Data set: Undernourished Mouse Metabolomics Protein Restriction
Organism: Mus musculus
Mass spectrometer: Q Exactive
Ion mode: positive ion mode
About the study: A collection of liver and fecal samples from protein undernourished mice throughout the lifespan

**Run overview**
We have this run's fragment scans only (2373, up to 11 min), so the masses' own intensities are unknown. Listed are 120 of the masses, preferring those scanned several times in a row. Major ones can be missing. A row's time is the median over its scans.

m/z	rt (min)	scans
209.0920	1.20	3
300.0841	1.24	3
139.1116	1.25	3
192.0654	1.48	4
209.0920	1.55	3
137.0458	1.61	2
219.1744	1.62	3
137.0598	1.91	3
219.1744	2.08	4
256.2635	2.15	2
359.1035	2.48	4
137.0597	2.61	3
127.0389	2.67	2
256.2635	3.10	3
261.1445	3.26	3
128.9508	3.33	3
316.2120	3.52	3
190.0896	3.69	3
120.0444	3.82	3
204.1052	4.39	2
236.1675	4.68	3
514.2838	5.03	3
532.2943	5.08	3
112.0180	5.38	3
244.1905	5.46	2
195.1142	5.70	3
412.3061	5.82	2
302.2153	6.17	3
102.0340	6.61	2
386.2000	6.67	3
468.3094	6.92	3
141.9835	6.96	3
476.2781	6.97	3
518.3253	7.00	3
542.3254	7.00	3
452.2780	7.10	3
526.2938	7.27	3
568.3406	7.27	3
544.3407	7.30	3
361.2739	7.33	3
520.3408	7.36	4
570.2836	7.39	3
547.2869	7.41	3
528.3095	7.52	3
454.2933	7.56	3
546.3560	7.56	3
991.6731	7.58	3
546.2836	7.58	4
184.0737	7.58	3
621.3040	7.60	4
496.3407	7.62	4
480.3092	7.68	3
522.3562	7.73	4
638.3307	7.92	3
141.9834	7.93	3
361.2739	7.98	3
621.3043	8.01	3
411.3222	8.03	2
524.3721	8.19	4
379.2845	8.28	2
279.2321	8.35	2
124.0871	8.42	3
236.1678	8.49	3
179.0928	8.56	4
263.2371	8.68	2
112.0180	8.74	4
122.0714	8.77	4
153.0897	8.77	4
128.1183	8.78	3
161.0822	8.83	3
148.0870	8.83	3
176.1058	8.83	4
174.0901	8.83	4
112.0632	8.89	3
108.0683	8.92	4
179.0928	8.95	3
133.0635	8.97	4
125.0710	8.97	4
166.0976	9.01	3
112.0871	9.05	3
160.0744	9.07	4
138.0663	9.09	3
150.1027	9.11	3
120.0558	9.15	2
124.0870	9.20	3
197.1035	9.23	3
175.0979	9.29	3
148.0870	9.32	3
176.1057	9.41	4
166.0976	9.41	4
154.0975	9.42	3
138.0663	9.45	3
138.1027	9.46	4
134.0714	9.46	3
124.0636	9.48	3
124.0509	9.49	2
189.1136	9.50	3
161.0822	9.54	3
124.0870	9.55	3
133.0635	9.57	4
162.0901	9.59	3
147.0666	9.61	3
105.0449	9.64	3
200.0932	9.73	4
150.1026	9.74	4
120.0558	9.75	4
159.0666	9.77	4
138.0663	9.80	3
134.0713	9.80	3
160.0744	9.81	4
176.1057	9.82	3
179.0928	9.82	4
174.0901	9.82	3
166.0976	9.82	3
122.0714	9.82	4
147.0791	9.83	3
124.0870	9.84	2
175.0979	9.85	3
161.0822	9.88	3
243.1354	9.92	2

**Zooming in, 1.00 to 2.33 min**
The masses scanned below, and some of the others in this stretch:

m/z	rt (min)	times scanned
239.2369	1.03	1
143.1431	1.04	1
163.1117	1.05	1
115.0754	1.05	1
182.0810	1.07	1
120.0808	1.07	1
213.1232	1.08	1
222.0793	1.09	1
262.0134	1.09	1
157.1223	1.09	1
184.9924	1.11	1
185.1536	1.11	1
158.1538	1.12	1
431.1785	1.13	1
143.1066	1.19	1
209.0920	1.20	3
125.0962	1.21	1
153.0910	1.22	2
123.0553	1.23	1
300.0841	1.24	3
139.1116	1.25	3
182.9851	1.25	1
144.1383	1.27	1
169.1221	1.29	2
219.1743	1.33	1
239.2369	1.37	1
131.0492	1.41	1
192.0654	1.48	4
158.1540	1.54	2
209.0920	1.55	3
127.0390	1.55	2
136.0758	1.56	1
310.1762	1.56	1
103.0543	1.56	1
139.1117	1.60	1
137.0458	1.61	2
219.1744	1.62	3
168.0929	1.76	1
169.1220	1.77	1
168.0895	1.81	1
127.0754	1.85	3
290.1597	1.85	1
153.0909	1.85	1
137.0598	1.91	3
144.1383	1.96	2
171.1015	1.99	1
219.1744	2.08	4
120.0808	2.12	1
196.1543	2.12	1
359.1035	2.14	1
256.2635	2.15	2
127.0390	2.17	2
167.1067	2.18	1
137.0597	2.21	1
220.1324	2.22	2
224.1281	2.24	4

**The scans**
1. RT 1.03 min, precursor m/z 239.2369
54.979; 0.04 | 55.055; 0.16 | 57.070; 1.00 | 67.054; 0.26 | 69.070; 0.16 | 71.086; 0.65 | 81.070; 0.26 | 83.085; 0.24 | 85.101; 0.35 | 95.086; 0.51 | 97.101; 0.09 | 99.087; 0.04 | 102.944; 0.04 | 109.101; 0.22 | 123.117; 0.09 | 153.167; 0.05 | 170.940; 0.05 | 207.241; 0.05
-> Composition C16H31O+; not identified further. Estimated probability 1.00.
Annotated peaks: 55.055 = C4H7+ (C12H24O lost) | 57.070 = C4H9+ (C12H22O lost) | 67.054 = C5H7+ (C11H24O lost) | 69.070 = C5H9+ (C11H22O lost) | 71.086 = C5H11+ (C11H20O lost) | 81.070 = C6H9+ (C10H22O lost) | 83.085 = C6H11+ (C10H20O lost) | 85.101 = C6H13+ (C10H18O lost) | 95.086 = C7H11+ (C9H20O lost) | 97.101 = C7H13+ (C9H18O lost) | 109.101 = C8H13+ (C8H18O lost) | 123.117 = C9H15+ (C7H16O lost)

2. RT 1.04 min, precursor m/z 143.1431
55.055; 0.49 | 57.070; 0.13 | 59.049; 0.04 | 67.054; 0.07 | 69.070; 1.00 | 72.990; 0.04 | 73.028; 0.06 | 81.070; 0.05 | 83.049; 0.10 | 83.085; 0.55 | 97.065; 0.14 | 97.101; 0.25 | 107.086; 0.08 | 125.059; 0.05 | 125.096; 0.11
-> Ion C9H19O+, likely [M+H]+ of C9H18O; structure open. Estimated probability 0.97.
Annotated peaks: 55.055 = C4H7+ (C5H12O lost) | 57.070 = C4H9+ (C5H10O lost) | 59.049 = C3H7O+ (C6H12 lost) | 67.054 = C5H7+ | 69.070 = C5H9+ (C4H10O lost) | 81.070 = C6H9+ | 83.085 = C6H11+ (C3H8O lost) | 97.101 = C7H13+ (C2H6O lost)

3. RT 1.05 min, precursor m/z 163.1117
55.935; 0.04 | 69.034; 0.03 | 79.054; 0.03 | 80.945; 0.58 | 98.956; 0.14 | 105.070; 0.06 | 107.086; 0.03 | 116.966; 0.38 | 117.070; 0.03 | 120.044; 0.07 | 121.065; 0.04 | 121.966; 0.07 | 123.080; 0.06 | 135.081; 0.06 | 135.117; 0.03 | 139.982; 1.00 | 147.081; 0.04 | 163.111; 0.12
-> Ion formula probably C11H15O+. Some main peaks are unassigned, so the spectrum may be mixed.

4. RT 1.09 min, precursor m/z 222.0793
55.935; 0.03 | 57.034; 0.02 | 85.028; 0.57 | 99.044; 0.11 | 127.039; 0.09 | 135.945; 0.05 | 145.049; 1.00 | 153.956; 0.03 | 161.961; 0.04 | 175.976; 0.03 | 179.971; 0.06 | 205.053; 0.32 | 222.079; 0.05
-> Composition C8H16NO4S+; not identified further. Estimated probability 0.97.
Annotated peaks: 85.028 = C4H5O2+ (C4H11NO2S lost) | 99.044 = C5H7O2+ (C3H9NO2S lost) | 127.039 = C6H7O3+ | 145.049 = C6H9O4+ (C2H7NS lost) | 205.053 = C8H13O4S+ (NH3 lost) | 222.079 = precursor

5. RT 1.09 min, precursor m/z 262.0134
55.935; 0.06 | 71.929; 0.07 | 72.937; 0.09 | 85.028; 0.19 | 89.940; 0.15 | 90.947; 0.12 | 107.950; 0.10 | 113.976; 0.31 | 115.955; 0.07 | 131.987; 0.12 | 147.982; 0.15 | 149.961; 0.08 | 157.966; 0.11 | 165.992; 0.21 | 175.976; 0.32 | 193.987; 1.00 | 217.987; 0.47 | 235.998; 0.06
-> Likely inorganic or metal-containing ion. Estimated probability 0.80.

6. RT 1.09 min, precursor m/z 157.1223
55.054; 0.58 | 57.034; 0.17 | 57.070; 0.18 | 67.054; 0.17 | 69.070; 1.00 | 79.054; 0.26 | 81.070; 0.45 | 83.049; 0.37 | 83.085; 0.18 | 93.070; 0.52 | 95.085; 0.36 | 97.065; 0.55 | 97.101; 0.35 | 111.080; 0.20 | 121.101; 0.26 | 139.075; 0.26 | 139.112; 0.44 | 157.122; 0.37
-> Ion C9H17O2+, likely [M+H]+ of C9H16O2; structure open. Estimated probability 0.94.
Annotated peaks: 55.054 = C4H7+ (C5H10O2 lost) | 57.034 = C3H5O+ (C6H12O lost) | 57.070 = C4H9+ (C5H8O2 lost) | 67.054 = C5H7+ (C4H10O2 lost) | 69.070 = C5H9+ (C4H8O2 lost) | 79.054 = C6H7+ | 81.070 = C6H9+ (C3H8O2 lost) | 83.049 = C5H7O+ (C4H10O lost) | 83.085 = C6H11+ (C3H6O2 lost) | 93.070 = C7H9+ | 95.085 = C7H11+ (C2H6O2 lost) | 97.065 = C6H9O+ (C3H8O lost) | 97.101 = C7H13+ (C2H4O2 lost) | 111.080 = C7H11O+ (C2H6O lost) | 121.101 = C9H13+ (2 H2O lost) | 139.112 = C9H15O+ (H2O lost) | 157.122 = precursor
Chance of each structure for C9H16O2 [M+H]+: Hept-trans-2-en-1-yl acetate, CCCCC=CCOC(C)=O: 0.07 | hex-2-en-1-yl propanoate, CCCC=CCOC(=O)CC: 0.06 | Delta-nonalactone, CCCCC1CCCC(=O)O1: 0.04 | Allyl hexanoate, C=CCOC(=O)CCCCC: 0.03 | not listed: 0.80

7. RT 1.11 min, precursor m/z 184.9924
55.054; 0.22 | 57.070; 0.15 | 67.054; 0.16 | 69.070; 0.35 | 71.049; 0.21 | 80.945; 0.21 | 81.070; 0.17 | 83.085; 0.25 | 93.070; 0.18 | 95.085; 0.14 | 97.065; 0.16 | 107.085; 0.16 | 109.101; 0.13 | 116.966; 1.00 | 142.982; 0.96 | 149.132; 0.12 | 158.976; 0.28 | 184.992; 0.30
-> Precursor loses C2H2O to 142.982.

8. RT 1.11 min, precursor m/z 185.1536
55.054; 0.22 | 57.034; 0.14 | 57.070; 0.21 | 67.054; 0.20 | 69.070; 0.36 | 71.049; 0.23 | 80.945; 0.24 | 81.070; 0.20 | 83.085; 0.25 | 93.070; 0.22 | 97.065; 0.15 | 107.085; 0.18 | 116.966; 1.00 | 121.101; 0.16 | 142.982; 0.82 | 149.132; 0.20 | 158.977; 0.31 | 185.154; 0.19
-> Composition C11H21O2+; not identified further. Estimated probability 0.99.
Annotated peaks: 55.054 = C4H7+ (C7H14O2 lost) | 57.034 = C3H5O+ (C8H16O lost) | 57.070 = C4H9+ (C7H12O2 lost) | 67.054 = C5H7+ (C6H14O2 lost) | 69.070 = C5H9+ (C6H12O2 lost) | 71.049 = C4H7O+ (C7H14O lost) | 81.070 = C6H9+ (C5H12O2 lost) | 83.085 = C6H11+ (C5H10O2 lost) | 93.070 = C7H9+ | 97.065 = C6H9O+ (C5H12O lost) | 107.085 = C8H11+ | 121.101 = C9H13+ | 149.132 = C11H17+ (2 H2O lost) | 185.154 = precursor

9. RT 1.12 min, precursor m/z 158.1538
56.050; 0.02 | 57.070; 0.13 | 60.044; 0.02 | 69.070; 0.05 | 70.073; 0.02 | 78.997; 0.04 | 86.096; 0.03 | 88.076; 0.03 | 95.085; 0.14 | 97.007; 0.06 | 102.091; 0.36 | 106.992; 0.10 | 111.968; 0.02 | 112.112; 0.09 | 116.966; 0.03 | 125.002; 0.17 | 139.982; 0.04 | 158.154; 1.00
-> Ion C9H20NO+, likely [M+H]+ of C9H19NO; structure open. Estimated probability 0.80.
Annotated peaks: 56.050 = C3H6N+ (C6H14O lost) | 57.070 = C4H9+ (C5H11NO lost) | 60.044 = C2H6NO+ (C7H14 lost) | 69.070 = C5H9+ (C4H11NO lost) | 86.096 = C5H12N+ (C4H8O lost) | 88.076 = C4H10NO+ (C5H10 lost) | 95.085 = C7H11+ | 102.091 = C5H12NO+ (C4H8 lost) | 112.112 = C7H14N+ (C2H6O lost) | 158.154 = precursor

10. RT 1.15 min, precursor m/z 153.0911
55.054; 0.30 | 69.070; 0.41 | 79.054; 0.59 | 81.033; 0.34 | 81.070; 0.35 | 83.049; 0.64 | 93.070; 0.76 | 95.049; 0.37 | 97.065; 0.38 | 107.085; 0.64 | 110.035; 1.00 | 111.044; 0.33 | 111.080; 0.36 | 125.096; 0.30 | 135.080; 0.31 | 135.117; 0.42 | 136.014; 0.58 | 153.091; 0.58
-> Composition C9H13O2+; not identified further. Estimated probability 1.00.
Annotated peaks: 55.054 = C4H7+ (C5H6O2 lost) | 69.070 = C5H9+ (C4H4O2 lost) | 79.054 = C6H7+ (C3H6O2 lost) | 81.033 = C5H5O+ (C4H8O lost) | 81.070 = C6H9+ (C3H4O2 lost) | 83.049 = C5H7O+ (C4H6O lost) | 93.070 = C7H9+ (C2H4O2 lost) | 95.049 = C6H7O+ (C3H6O lost) | 97.065 = C6H9O+ (C3H4O lost) | 107.085 = C8H11+ (CH2O2 lost) | 111.044 = C6H7O2+ (C3H6 lost) | 111.080 = C7H11O+ (C2H2O lost) | 125.096 = C8H13O+ (CO lost) | 135.080 = C9H11O+ (H2O lost) | 153.091 = precursor

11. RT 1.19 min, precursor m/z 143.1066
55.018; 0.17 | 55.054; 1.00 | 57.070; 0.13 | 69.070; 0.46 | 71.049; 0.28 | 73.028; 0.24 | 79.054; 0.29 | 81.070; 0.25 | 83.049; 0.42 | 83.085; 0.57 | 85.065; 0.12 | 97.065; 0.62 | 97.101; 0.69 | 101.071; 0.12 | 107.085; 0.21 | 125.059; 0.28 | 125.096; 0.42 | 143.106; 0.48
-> Ion C8H15O2+, likely [M+H]+ of C8H14O2; structure open. Estimated probability 0.79.
Annotated peaks: 55.018 = C3H3O+ (C5H12O lost) | 55.054 = C4H7+ (C4H8O2 lost) | 57.070 = C4H9+ (C4H6O2 lost) | 69.070 = C5H9+ (C3H6O2 lost) | 71.049 = C4H7O+ (C4H8O lost) | 73.028 = C3H5O2+ (C5H10 lost) | 79.054 = C6H7+ | 81.070 = C6H9+ (C2H6O2 lost) | 83.049 = C5H7O+ (C3H8O lost) | 83.085 = C6H11+ (C2H4O2 lost) | 85.065 = C5H9O+ (C3H6O lost) | 97.065 = C6H9O+ (C2H6O lost) | 97.101 = C7H13+ (CH2O2 lost) | 107.085 = C8H11+ (2 H2O lost) | 125.096 = C8H13O+ (H2O lost) | 143.106 = precursor

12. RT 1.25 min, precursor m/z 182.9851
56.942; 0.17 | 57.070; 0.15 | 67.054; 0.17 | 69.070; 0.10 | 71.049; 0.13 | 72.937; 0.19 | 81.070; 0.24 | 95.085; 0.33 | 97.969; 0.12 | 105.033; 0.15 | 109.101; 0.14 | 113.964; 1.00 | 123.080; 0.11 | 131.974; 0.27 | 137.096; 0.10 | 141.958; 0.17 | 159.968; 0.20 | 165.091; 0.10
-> Likely iron adduct ion: FeC5H7N2O2+. Estimated probability 0.81.

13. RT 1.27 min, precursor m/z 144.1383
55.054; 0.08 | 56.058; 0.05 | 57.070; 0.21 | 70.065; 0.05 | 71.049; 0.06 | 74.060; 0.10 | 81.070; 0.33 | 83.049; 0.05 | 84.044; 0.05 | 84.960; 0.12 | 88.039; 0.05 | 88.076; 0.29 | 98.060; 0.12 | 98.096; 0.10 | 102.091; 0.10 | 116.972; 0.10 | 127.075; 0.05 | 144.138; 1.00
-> Ion C8H18NO+, likely [M+H]+ of C8H17NO; structure open. Estimated probability 0.97.
Annotated peaks: 55.054 = C4H7+ (C4H11NO lost) | 57.070 = C4H9+ (C4H9NO lost) | 70.065 = C4H8N+ (C4H10O lost) | 71.049 = C4H7O+ (C4H11N lost) | 74.060 = C3H8NO+ (C5H10 lost) | 81.070 = C6H9+ | 88.076 = C4H10NO+ (C4H8 lost) | 98.096 = C6H12N+ (C2H6O lost) | 102.091 = C5H12NO+ (C3H6 lost) | 144.138 = precursor
Chance of each structure for C8H17NO [M+H]+: Octanamide, CCCCCCCC(N)=O: 0.39 | 6-methylheptanamide, CC(C)CCCCC(N)=O: 0.03 | not listed: 0.58

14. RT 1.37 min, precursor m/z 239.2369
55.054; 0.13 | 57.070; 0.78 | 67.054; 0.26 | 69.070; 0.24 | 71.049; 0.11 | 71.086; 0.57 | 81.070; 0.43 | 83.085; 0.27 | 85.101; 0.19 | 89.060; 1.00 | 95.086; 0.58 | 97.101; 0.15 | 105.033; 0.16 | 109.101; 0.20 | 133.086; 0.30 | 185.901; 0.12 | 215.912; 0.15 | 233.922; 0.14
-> Composition C16H31O+; not identified further. Estimated probability 1.00. Likely class: Fatty Acyls.
Annotated peaks: 55.054 = C4H7+ (C12H24O lost) | 57.070 = C4H9+ (C12H22O lost) | 67.054 = C5H7+ (C11H24O lost) | 69.070 = C5H9+ (C11H22O lost) | 71.049 = C4H7O+ (C12H24 lost) | 71.086 = C5H11+ (C11H20O lost) | 81.070 = C6H9+ (C10H22O lost) | 83.085 = C6H11+ (C10H20O lost) | 85.101 = C6H13+ (C10H18O lost) | 95.086 = C7H11+ (C9H20O lost) | 97.101 = C7H13+ (C9H18O lost) | 109.101 = C8H13+ (C8H18O lost)

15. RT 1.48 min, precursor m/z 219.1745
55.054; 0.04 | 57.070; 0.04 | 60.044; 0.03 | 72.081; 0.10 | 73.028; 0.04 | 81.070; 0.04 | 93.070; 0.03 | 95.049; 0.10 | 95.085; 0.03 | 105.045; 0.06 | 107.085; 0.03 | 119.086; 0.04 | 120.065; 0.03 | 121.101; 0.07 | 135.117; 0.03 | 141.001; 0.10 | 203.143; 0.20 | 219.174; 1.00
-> Composition C15H23O+; not identified further. Estimated probability 0.99.
Annotated peaks: 55.054 = C4H7+ (C11H16O lost) | 57.070 = C4H9+ (C11H14O lost) | 81.070 = C6H9+ (C9H14O lost) | 93.070 = C7H9+ (C8H14O lost) | 95.049 = C6H7O+ (C9H16 lost) | 95.085 = C7H11+ (C8H12O lost) | 107.085 = C8H11+ (C7H12O lost) | 119.086 = C9H11+ (C6H12O lost) | 121.101 = C9H13+ (C6H10O lost) | 135.117 = C10H15+ (C5H8O lost) | 203.143 = C14H19O+ (CH4 lost) | 219.174 = precursor
Chance of each structure for C15H22O [M+H]+: beta-Sinensal, C=CC(=C)CCC=C(C)CCC=C(C)C=O: 0.35 | Curlone, C=C1C=CC(C(C)CC(=O)C=C(C)C)CC1: 0.18 | Turmerone, CC(C)=CC(=O)CC(C)C1=CCC(C)=CC1: 0.08 | not listed: 0.39

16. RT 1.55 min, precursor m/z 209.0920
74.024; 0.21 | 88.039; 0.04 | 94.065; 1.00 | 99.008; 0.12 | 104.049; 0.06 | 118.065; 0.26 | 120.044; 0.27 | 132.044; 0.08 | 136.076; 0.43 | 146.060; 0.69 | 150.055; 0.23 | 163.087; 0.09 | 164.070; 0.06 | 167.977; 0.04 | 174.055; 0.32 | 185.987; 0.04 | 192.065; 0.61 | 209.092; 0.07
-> Kynurenine, C10H12N2O3, [M+H]+, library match (level 2). SMILES Nc1ccccc1C(=O)CC(N)C(=O)O.
Annotated peaks: 74.024 = C2H4NO2+ (C8H9NO lost) | 88.039 = C3H6NO2+ (C7H7NO lost) | 94.065 = C6H8N+ (*c1ccccc1N) | 99.008 = C4H3O3+ (C6H10N2 lost) | 104.049 = C7H6N+ (C3H7NO3 lost) | 118.065 = C8H8N+ (C2H5NO3 lost) | 120.044 = C7H6NO+ (*C(=O)c1ccccc1N) | 132.044 = C8H6NO+ (C2H7NO2 lost) | 136.076 = C8H10NO+ (*CC(=O)c1ccccc1N) | 146.060 = C9H8NO+ (CH5NO2 lost) | 150.055 = C8H8NO2+ (C2H5NO lost) | 163.087 = C9H11N2O+ (CH2O2 lost) | 164.070 = C9H10NO2+ (CH3NO lost) | 174.055 = C10H8NO2+ (H2O + NH3 lost) | 192.065 = C10H10NO3+ (NH3 lost) | 209.092 = precursor

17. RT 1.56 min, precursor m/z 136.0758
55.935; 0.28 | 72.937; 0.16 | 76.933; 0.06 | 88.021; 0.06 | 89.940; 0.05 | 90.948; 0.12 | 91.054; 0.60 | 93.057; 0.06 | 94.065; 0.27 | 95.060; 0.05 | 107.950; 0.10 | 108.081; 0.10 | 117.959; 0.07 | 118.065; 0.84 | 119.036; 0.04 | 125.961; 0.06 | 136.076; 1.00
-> Composition C8H10NO+; not identified further. A better scan would help confirm this. Estimated probability 0.98.
Annotated peaks: 91.054 = C7H7+ (CH3NO lost) | 94.065 = C6H8N+ (C2H2O lost) | 108.081 = C7H10N+ (CO lost) | 118.065 = C8H8N+ (H2O lost) | 136.076 = precursor

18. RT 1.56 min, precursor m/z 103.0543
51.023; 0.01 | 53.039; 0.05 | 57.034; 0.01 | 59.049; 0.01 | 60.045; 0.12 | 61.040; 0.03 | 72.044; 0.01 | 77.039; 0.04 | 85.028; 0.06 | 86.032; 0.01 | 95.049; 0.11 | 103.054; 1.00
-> Composition C8H7+; not identified further. A better scan would help confirm this.

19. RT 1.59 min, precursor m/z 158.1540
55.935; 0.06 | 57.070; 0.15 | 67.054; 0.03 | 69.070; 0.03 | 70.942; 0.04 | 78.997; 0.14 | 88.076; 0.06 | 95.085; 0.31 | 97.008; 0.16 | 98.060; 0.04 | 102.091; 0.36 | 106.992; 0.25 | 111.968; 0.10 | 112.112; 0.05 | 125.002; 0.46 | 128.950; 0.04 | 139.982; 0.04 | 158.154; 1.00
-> Ion C9H20NO+, likely [M+H]+ of C9H19NO; structure open.

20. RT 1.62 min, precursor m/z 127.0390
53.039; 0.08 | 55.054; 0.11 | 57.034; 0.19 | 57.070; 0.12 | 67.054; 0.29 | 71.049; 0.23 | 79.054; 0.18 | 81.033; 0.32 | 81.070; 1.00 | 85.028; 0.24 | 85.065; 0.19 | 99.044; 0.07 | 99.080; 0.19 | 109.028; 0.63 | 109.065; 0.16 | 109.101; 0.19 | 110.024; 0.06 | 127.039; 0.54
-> Composition C6H7O3+; not identified further.

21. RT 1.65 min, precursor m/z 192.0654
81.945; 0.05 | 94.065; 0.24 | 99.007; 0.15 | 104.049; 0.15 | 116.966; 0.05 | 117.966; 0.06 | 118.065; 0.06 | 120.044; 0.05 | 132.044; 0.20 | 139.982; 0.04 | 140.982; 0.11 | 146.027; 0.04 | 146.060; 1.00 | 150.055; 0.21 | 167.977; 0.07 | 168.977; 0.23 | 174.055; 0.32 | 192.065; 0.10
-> Comes out with scan 16, and the two masses fit one molecule, C10H12N2O3, as [M+H]+ there and [M+H-NH3]+ here. The ion is then C10H10NO3+.
Annotated peaks: 94.065 = C6H8N+ (C4H2O3 lost) | 99.007 = C4H3O3+ (C6H7N lost) | 104.049 = C7H6N+ (C3H4O3 lost) | 118.065 = C8H8N+ (C2H2O3 lost) | 120.044 = C7H6NO+ (C3H4O2 lost) | 132.044 = C8H6NO+ (C2H4O2 lost) | 146.060 = C9H8NO+ (CH2O2 lost) | 150.055 = C8H8NO2+ (C2H2O lost) | 174.055 = C10H8NO2+ (H2O lost) | 192.065 = precursor

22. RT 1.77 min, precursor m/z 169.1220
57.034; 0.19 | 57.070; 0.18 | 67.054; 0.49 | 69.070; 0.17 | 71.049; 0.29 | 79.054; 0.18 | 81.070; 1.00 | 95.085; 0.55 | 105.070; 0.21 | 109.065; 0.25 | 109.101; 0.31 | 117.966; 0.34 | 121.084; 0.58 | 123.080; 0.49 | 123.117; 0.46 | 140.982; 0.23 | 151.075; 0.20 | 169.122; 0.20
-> Precursor loses CH2O2 to 123.117, C2H6O to 123.080, C2H4O2 to 109.101. By mass alone: 123.117 C9H15+, 123.080 C8H11O+, 109.101 C8H13+, 109.065 C7H9O+, 95.085 C7H11+, 81.070 C6H9+, 79.054 C6H7+, 71.049 C4H7O+, 69.070 C5H9+, 67.054 C5H7+, 57.070 C4H9+, 57.034 C3H5O+.

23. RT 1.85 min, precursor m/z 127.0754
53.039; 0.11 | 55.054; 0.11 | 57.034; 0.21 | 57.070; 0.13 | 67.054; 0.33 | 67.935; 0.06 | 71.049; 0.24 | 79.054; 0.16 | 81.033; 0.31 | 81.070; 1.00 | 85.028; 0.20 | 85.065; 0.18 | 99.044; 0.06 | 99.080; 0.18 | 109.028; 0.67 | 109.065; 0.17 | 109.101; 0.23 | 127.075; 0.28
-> Composition C7H11O2+; not identified further. Estimated probability 1.00.
Annotated peaks: 53.039 = C4H5+ (C3H6O2 lost) | 55.054 = C4H7+ (C3H4O2 lost) | 57.034 = C3H5O+ (C4H6O lost) | 57.070 = C4H9+ (C3H2O2 lost) | 67.054 = C5H7+ (C2H4O2 lost) | 71.049 = C4H7O+ (C3H4O lost) | 79.054 = C6H7+ (CH4O2 lost) | 81.033 = C5H5O+ (C2H6O lost) | 81.070 = C6H9+ (CH2O2 lost) | 85.028 = C4H5O2+ (C3H6 lost) | 85.065 = C5H9O+ (C2H2O lost) | 99.044 = C5H7O2+ (C2H4 lost) | 99.080 = C6H11O+ (CO lost) | 109.065 = C7H9O+ (H2O lost) | 127.075 = precursor

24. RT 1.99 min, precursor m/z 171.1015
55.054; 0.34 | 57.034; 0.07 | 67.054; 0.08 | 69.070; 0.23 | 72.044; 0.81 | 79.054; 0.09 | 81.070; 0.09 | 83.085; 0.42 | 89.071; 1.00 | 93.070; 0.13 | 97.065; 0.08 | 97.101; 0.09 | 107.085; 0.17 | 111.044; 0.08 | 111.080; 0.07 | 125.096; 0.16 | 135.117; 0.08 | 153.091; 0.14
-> Ion C9H15O3+, likely [M+H]+ of C9H14O3; structure open.

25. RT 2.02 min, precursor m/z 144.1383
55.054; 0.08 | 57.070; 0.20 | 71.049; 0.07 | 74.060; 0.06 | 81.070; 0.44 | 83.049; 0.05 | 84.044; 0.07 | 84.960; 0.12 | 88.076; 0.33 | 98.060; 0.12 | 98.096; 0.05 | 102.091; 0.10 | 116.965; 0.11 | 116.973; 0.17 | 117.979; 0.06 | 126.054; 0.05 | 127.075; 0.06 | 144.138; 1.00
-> Ion C8H18NO+, likely [M+H]+ of C8H17NO; structure open. Estimated probability 0.97.
Annotated peaks: 55.054 = C4H7+ (C4H11NO lost) | 57.070 = C4H9+ (C4H9NO lost) | 71.049 = C4H7O+ (C4H11N lost) | 74.060 = C3H8NO+ (C5H10 lost) | 81.070 = C6H9+ | 88.076 = C4H10NO+ (C4H8 lost) | 98.096 = C6H12N+ (C2H6O lost) | 102.091 = C5H12NO+ (C3H6 lost) | 144.138 = precursor
Chance of each structure for C8H17NO [M+H]+: Octanamide, CCCCCCCC(N)=O: 0.39 | 6-methylheptanamide, CC(C)CCCCC(N)=O: 0.03 | not listed: 0.58

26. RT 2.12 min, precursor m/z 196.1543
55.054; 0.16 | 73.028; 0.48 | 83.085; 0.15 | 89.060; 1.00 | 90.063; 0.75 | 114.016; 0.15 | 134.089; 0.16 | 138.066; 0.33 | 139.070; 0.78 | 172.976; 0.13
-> Ion formula probably C8H22NO4+. The call may need more than this one scan.

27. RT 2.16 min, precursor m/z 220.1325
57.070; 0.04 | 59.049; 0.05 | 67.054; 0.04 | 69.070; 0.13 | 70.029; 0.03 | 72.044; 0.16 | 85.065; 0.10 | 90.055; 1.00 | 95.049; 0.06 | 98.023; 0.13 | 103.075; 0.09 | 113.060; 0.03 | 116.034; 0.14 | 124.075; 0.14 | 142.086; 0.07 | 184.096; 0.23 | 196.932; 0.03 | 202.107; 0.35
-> By mass alone: 142.086 C7H12NO2+, 124.075 C7H10NO+, 103.075 C5H11O2+, 98.023 C4H4NO2+, 95.049 C6H7O+, 90.055 C3H8NO2+, 85.065 C5H9O+, 72.044 C3H6NO+, 69.070 C5H9+.

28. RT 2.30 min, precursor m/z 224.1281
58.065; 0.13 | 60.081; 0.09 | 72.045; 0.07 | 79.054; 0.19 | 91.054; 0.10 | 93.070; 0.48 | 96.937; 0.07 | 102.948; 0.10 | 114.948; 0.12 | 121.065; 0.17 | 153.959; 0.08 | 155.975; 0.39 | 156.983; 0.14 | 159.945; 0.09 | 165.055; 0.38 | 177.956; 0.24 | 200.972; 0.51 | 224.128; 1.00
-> Composition C12H18NO3+; not identified further.

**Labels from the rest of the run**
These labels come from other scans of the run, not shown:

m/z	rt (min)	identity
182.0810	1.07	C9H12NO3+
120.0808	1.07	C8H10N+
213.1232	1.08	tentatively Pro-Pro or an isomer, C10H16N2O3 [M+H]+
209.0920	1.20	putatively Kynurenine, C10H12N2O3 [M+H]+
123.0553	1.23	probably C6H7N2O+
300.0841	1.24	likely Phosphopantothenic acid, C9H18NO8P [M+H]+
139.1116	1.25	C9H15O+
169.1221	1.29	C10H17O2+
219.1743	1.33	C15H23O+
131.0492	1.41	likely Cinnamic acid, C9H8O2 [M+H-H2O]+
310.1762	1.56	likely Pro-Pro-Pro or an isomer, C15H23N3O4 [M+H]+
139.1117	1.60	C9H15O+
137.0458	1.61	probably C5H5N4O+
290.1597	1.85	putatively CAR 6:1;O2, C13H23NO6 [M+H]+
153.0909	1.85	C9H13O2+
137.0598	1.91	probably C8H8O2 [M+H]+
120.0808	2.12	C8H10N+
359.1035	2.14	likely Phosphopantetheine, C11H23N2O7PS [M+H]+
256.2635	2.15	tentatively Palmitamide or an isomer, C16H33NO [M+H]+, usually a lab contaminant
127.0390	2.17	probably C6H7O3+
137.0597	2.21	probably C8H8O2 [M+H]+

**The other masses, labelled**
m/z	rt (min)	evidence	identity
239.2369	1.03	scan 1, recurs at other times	C16H31O+ (perhaps background, or a peak's tail)
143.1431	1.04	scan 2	probably C9H18O [M+H]+
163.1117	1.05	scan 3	tentatively C11H15O+ (the spectrum may be mixed)
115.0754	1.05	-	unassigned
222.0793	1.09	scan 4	C8H16NO4S+
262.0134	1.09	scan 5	probably an inorganic or metal-containing ion
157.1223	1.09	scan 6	probably C9H16O2 [M+H]+
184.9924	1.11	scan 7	unassigned
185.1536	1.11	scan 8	C11H21O2+
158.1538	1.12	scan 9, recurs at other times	probably C9H19NO [M+H]+ (perhaps background, or a peak's tail)
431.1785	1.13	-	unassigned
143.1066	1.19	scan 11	probably C8H14O2 [M+H]+
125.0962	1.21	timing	probably [M+H-H2O]+ of the molecule that gives 143.1066 (C8H14O2)
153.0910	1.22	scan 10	C9H13O2+
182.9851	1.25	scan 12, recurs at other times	probably an iron adduct ion (perhaps background, or a peak's tail)
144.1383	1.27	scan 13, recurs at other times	probably C8H17NO [M+H]+ (perhaps background, or a peak's tail)
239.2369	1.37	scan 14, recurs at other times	C16H31O+ (perhaps background, or a peak's tail)
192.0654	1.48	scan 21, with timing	probably [M+H-NH3]+ of the molecule that gives 209.0920 (putatively Kynurenine)
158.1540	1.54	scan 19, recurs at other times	probably C9H19NO [M+H]+ (perhaps background, or a peak's tail)
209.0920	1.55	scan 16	putatively Kynurenine, C10H12N2O3 [M+H]+
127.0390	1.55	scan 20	probably C6H7O3+
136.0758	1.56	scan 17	probably C8H10NO+
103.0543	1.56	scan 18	probably C8H7+
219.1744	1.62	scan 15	C15H23O+
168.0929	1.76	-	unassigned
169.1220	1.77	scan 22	unassigned
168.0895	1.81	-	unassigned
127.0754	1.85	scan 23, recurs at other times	C7H11O2+ (perhaps background, or a peak's tail)
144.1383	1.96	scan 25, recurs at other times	probably C8H17NO [M+H]+ (perhaps background, or a peak's tail)
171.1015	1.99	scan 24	probably C9H14O3 [M+H]+
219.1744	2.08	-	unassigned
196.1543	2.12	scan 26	tentatively C8H22NO4+
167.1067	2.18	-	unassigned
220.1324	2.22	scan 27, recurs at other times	unassigned (perhaps background, or a peak's tail)
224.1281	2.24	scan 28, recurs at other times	probably C12H18NO3+ (perhaps background, or a peak's tail)

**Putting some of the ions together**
- At 1.19 min, 2 masses probably come from one molecule, C8H14O2: 143.1066 [M+H]+ and 125.0962 [M+H-H2O]+.
- At 1.55 min, 2 masses probably come from one molecule, putatively Kynurenine (C10H12N2O3): 209.0920 [M+H]+ and 192.0654 [M+H-NH3]+.